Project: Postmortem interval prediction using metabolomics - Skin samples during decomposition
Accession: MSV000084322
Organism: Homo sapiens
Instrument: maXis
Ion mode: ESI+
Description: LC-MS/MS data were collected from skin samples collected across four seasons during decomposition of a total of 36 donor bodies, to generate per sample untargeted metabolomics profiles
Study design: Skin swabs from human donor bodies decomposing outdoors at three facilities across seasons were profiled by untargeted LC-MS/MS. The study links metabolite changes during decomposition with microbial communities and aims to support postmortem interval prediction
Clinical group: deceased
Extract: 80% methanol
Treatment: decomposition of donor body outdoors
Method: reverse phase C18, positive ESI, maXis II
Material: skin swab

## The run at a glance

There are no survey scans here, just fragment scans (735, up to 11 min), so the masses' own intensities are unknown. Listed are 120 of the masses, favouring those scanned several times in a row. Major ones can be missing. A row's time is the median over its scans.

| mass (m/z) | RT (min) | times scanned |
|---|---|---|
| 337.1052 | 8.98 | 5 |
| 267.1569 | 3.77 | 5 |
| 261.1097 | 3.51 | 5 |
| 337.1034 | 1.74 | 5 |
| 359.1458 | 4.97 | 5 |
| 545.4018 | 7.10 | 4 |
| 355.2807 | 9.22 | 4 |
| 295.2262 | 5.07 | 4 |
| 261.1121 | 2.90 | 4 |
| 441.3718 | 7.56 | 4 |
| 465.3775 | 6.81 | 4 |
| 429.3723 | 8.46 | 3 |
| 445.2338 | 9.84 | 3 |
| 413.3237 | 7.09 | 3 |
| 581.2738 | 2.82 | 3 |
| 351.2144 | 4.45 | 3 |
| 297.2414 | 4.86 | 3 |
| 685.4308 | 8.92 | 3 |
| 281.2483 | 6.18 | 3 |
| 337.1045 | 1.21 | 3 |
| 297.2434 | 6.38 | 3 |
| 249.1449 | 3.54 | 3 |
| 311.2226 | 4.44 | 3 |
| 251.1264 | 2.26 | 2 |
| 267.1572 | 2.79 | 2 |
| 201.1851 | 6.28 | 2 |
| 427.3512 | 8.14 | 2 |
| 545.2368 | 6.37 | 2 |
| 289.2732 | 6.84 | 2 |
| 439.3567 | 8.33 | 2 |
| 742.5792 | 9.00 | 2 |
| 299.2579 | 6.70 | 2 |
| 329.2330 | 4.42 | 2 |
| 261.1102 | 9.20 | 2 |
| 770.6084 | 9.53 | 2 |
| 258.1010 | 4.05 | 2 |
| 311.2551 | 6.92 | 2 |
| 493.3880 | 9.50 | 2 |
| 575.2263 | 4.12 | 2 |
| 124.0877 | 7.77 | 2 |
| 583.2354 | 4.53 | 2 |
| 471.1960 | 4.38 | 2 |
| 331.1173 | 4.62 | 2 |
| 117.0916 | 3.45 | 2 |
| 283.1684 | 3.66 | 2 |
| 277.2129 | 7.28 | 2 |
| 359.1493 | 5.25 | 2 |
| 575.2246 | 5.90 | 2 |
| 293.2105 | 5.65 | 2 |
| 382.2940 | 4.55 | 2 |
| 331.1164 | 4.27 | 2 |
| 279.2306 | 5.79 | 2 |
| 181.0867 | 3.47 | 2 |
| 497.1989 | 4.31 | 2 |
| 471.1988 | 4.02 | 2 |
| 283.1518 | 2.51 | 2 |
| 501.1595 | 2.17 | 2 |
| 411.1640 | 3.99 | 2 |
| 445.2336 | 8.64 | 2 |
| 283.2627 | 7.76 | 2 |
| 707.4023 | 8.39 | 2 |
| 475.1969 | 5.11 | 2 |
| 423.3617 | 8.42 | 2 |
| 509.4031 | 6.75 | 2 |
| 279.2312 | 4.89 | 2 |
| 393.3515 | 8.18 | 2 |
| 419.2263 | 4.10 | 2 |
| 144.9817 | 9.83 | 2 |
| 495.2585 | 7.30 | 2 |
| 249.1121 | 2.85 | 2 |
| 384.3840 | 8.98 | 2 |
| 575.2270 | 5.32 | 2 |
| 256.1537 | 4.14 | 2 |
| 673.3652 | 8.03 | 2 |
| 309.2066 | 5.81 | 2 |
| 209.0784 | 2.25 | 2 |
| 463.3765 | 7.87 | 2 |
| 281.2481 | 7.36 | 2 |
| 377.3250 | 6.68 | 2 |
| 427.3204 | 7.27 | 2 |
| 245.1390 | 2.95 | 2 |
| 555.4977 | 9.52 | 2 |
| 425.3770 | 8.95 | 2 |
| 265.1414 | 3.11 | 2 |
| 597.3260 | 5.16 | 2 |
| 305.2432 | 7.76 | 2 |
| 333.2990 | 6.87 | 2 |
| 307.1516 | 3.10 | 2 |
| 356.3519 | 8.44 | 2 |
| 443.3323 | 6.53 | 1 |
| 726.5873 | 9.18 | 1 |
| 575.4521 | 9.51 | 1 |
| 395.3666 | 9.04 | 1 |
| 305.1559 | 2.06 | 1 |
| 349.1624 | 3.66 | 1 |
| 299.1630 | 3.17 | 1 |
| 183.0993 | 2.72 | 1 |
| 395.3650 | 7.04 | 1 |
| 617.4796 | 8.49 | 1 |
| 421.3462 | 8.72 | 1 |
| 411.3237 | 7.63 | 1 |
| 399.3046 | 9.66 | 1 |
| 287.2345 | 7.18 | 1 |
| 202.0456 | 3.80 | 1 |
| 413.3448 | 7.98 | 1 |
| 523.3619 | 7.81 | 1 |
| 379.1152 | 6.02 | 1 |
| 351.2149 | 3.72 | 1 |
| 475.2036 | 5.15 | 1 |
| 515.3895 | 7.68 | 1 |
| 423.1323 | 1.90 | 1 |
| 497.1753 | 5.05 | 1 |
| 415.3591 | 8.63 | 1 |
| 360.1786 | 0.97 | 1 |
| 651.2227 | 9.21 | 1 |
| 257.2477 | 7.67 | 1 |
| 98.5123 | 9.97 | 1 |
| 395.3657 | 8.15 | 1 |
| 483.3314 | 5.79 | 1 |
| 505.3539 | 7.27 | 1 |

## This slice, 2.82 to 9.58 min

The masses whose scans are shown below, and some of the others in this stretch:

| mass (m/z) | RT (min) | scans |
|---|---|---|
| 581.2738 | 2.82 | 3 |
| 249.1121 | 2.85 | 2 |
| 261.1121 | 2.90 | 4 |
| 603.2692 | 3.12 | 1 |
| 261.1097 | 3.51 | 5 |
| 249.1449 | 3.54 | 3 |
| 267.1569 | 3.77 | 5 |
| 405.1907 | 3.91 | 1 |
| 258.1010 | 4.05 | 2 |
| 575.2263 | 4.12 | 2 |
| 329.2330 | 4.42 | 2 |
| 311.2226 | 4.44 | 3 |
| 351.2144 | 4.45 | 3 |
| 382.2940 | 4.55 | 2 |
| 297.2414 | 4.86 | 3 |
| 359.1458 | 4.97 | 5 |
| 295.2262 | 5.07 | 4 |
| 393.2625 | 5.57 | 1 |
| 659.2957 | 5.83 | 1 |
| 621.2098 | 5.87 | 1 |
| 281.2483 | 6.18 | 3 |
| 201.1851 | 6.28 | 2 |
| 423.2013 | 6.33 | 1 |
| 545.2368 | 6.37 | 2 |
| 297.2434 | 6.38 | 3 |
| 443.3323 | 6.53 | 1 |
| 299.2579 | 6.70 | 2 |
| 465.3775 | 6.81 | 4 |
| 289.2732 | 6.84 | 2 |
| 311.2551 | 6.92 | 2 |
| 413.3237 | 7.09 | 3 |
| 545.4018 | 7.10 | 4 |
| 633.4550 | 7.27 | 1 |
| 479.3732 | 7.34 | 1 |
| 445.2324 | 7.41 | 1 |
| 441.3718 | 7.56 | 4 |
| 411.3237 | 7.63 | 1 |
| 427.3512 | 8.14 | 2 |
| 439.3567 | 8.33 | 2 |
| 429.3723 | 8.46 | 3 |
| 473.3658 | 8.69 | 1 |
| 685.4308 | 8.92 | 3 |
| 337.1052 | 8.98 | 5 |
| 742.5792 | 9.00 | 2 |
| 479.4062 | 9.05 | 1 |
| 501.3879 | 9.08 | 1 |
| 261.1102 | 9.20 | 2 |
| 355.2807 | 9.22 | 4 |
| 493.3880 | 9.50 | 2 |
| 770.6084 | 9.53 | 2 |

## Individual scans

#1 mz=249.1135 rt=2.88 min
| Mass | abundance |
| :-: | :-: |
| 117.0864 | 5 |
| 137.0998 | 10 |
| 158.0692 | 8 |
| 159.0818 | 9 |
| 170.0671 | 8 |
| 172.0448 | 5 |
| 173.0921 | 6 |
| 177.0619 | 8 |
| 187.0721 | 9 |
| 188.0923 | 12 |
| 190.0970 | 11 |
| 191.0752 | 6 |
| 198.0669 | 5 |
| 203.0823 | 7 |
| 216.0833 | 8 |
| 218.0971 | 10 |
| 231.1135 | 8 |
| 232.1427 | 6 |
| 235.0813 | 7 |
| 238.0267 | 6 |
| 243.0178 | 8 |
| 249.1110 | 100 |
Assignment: Tentative composition C14H17O4+. A better scan would help confirm this.

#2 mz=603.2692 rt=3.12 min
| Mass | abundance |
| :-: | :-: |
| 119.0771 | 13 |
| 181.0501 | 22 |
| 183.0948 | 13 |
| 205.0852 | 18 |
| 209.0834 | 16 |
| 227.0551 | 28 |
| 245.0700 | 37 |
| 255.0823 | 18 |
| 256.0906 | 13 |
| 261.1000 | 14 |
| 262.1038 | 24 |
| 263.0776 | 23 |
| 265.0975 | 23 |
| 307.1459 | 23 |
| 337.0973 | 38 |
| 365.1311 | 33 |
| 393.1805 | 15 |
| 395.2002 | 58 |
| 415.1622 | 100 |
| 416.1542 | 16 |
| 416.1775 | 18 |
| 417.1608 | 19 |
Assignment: No annotation.

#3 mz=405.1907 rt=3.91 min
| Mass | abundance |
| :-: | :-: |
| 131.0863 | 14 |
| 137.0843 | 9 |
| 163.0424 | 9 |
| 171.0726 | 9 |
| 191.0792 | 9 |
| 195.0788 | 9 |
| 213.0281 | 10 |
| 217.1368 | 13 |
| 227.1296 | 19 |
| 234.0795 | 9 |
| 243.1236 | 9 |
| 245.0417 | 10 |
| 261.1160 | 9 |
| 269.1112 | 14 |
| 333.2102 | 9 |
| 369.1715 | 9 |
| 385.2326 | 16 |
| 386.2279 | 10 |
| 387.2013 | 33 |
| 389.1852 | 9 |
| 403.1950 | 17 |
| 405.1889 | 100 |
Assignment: Precursor loses 2 H2O to 369.1715.

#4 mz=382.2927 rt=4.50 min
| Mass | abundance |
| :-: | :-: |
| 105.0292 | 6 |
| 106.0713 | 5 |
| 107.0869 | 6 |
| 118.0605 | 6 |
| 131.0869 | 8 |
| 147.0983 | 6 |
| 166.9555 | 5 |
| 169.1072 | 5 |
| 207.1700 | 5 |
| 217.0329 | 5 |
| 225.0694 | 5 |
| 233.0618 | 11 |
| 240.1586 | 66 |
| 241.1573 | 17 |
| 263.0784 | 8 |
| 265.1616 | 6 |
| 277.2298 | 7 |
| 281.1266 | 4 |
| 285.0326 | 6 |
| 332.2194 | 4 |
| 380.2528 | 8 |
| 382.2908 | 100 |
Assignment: Tentative composition C22H40NO4+. A better scan would help confirm this. Confidence 0.75.
Assigned peaks: 107.0869 C8H11+; 131.0869 C10H11+; 240.1586 C13H22NO3+

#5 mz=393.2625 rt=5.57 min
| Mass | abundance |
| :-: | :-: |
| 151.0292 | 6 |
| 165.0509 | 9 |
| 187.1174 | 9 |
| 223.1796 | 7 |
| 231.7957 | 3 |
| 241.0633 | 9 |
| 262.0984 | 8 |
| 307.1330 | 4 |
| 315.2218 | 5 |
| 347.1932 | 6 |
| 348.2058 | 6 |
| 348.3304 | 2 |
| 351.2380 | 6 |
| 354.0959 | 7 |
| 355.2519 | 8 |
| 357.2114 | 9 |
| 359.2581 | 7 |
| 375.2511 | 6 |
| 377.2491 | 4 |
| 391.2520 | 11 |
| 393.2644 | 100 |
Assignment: Precursor loses H2O to 375.2511, C2H7N to 348.2058.

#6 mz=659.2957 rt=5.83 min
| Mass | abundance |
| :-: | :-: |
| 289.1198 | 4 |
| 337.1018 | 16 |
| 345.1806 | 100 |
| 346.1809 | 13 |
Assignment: Formula candidates: C35H48O10P+, score 0.13.

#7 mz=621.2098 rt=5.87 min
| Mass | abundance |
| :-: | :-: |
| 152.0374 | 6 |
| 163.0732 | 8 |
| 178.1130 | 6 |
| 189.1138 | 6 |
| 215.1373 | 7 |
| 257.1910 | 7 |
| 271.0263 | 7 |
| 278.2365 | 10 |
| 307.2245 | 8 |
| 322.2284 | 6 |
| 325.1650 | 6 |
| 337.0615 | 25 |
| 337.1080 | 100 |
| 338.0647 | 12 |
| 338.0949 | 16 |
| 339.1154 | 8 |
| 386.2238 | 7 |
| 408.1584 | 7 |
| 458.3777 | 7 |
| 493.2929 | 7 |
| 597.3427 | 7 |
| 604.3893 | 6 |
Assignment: Formula candidates: C25H37N2O16+, score 0.10.

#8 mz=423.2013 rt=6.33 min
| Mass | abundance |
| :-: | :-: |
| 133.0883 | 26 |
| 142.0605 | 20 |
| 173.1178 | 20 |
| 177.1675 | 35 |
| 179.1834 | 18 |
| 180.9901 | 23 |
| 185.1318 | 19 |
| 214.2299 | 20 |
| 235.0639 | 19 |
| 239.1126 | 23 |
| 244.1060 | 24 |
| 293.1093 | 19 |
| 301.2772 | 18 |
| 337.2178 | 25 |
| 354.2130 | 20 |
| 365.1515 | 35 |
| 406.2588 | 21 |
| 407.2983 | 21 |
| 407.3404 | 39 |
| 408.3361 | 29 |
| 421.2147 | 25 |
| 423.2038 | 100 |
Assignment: Tentative composition C20H32NaO8+. This ion alone may not settle the call. Much of the strong signal is not assigned to this ion.

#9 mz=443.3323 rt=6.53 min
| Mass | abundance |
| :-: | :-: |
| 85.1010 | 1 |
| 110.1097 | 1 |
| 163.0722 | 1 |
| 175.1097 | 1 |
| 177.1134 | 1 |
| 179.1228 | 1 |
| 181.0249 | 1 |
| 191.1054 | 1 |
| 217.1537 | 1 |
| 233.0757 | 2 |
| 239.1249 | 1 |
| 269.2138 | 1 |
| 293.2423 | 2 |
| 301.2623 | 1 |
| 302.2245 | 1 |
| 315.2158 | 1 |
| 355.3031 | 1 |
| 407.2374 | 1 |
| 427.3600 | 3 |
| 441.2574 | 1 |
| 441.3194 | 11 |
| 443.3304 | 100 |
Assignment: Composition C23H48NaO6+; not identified further. This ion alone may not settle the call.

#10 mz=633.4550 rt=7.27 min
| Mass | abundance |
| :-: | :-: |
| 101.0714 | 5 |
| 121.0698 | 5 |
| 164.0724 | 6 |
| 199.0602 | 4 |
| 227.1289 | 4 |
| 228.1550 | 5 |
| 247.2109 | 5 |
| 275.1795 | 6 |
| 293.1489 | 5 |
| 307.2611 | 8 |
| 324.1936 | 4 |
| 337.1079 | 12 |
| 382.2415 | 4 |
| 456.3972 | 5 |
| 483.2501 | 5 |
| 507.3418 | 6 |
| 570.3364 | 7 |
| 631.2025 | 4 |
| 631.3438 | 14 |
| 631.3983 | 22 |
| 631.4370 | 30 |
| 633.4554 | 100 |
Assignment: By mass alone: 101.0714 C4H9N2O+.

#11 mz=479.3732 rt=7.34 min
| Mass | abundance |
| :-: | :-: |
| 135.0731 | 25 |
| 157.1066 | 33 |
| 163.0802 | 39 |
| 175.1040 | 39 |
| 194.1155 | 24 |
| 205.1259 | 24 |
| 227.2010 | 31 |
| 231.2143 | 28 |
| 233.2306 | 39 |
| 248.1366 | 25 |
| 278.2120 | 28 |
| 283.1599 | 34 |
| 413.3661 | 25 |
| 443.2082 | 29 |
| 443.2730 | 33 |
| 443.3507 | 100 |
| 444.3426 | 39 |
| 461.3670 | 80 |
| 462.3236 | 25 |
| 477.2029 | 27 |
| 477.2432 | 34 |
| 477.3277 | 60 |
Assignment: Tentative composition C29H51O5+. Much of the strong signal is not assigned to this ion.

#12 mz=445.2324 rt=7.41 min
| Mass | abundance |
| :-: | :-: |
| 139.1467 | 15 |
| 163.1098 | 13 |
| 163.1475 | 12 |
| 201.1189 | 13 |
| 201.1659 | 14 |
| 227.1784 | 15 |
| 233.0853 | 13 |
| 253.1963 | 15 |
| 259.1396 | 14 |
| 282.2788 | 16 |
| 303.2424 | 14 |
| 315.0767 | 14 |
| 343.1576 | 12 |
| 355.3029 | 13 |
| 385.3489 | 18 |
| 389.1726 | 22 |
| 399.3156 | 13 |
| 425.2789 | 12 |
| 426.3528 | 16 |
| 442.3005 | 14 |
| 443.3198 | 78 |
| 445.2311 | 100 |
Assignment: Precursor loses C4H8 to 389.1726. By mass alone: 139.1467 C10H19+.

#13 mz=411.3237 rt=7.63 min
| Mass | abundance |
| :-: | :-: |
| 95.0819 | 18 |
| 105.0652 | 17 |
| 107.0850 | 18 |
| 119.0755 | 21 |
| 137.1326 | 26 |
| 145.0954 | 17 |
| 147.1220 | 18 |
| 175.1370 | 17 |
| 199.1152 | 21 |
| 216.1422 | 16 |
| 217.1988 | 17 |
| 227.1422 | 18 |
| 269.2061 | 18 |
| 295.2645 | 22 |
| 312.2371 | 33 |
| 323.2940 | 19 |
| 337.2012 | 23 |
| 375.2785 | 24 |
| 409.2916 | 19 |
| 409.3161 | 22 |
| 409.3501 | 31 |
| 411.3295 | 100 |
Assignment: Tentative composition C28H43O2+. A better scan would help confirm this. Much of the strong signal is not assigned to this ion.

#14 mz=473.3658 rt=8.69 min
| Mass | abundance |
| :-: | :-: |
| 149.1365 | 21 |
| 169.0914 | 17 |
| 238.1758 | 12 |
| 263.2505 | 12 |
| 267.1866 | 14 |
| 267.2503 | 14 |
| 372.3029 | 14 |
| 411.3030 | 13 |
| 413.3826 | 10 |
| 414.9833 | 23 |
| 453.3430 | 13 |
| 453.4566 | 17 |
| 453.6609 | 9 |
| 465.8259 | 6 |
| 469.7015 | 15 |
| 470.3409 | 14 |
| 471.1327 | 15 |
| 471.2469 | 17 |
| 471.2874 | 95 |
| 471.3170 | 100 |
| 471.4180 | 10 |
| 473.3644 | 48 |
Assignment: Tentative composition C30H49O4+. A better scan would help confirm this. Much of the strong signal is not assigned to this ion.

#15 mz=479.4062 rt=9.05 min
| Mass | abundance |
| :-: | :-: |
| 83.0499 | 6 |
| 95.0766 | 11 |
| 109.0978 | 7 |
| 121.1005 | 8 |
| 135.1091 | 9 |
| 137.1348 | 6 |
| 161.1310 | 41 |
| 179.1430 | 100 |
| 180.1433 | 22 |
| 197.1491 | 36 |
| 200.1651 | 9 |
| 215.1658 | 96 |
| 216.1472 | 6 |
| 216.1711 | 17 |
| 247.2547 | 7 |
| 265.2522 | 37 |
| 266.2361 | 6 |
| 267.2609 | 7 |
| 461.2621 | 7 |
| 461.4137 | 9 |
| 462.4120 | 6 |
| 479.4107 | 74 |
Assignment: C30H55O4+; most likely C30H54O4 as [M+H]+. No structure assigned. Confidence 0.79.
Chance of each structure for C30H54O4 [M+H]+: 6% CCCCCCCCC=CCCCCCCCC(=O)OCCCCCCCCC1CCC(=O)O1 (in silico); 4% CCCCCCCCC=CCCCCCCCC(=O)OC(CCCCCC)CC1CCC(=O)O1 (in silico); 3% CCCCCCCCC=CCCCCCCCC(=O)OC1CC(=O)OC(CCCCCCC)C1 (in silico); 87% not listed
Assigned peaks: 83.0499 C5H7O+; 121.1005 C9H13+; 161.1310 C12H17+; 179.1430 C12H19O+; 215.1658 C12H23O3+; 265.2522 C18H33O+; 479.4107 precursor

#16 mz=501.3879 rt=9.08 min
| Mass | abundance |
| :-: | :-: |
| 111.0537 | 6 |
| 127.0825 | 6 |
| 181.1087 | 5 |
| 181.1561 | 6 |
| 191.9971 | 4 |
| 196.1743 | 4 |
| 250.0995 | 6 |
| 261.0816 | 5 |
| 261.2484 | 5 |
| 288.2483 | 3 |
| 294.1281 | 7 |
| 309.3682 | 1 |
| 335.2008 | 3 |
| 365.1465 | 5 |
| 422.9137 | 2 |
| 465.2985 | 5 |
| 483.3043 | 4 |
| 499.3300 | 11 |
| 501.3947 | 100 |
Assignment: Elutes with scan 15, and the two masses fit one molecule, C30H54O4, as [M+H]+ there and [M+Na]+ here. The ion is then C30H54NaO4+.

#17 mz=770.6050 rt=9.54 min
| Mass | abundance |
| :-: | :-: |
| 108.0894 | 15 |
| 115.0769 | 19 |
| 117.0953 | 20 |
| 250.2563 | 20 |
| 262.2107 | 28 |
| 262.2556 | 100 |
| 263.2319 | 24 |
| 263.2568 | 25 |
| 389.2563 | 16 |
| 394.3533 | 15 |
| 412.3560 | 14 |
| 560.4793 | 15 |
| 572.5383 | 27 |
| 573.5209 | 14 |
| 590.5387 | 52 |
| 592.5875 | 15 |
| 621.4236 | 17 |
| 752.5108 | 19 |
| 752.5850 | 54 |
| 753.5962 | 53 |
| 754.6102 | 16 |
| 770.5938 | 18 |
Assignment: C44H84NO9+; most likely C44H83NO9 as [M+H]+. No structure assigned. A better scan would help confirm this. Confidence 0.77.
Assigned peaks: 115.0769 C6H11O2+; 262.2556 C18H32N+; 412.3560 C28H46NO+; 572.5383 C38H70NO2+; 573.5209 C38H69O3+; 590.5387 C34H72NO6+; 592.5875 C42H74N+; 753.5962 C44H81O9+

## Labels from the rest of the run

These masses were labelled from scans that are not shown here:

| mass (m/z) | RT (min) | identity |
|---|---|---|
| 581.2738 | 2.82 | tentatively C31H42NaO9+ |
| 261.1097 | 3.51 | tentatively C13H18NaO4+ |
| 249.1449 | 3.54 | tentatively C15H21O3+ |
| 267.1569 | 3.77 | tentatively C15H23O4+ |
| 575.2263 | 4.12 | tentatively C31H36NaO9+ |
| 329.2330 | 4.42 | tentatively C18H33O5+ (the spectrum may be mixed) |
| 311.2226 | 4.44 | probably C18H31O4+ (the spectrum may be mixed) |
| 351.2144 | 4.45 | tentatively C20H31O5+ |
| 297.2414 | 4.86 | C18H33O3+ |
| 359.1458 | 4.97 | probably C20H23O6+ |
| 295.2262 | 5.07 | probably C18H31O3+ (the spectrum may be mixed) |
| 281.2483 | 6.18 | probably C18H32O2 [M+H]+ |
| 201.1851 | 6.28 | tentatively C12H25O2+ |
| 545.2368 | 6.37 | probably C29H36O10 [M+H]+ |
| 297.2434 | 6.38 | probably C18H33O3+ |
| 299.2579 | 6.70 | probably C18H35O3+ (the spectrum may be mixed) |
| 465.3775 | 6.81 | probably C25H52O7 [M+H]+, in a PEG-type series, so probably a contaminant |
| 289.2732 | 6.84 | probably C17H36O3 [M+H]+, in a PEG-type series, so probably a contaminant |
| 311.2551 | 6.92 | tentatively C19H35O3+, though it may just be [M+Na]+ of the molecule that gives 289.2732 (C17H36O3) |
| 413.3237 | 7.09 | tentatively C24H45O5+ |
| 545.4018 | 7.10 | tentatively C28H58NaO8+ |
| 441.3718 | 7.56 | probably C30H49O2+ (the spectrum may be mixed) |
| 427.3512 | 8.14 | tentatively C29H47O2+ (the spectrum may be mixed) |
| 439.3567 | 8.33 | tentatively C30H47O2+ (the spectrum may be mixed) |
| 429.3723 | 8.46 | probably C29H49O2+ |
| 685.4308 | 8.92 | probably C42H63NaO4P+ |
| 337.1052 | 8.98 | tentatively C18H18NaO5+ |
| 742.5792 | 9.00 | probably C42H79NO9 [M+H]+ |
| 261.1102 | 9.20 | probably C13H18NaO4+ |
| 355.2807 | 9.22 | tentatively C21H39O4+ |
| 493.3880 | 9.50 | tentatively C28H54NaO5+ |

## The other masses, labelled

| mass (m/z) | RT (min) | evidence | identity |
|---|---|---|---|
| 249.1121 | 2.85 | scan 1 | tentatively C14H17O4+ |
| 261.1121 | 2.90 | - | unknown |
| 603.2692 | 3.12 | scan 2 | unknown |
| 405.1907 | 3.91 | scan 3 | unknown |
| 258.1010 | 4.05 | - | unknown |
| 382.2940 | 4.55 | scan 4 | tentatively C22H40NO4+ |
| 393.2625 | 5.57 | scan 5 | unknown |
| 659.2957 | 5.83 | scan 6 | unknown |
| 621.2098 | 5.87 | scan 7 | unknown |
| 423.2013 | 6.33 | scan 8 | tentatively C20H32NaO8+ (the spectrum may be mixed) |
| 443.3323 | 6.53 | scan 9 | probably C23H48NaO6+ |
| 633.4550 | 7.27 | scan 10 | unknown |
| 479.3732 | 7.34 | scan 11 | tentatively C29H51O5+ (the spectrum may be mixed) |
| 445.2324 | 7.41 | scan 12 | unknown |
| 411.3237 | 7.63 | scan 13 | tentatively C28H43O2+ (the spectrum may be mixed) |
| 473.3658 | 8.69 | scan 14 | tentatively C30H49O4+ (the spectrum may be mixed) |
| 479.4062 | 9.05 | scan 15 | probably C30H54O4 [M+H]+ |
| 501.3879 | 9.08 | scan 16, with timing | probably [M+Na]+ of the molecule that gives 479.4062 (C30H54O4) |
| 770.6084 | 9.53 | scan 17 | probably C44H83NO9 [M+H]+ |

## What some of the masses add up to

- At 9.05 min, 2 masses probably come from one molecule, C30H54O4: 479.4062 [M+H]+ and 501.3879 [M+Na]+.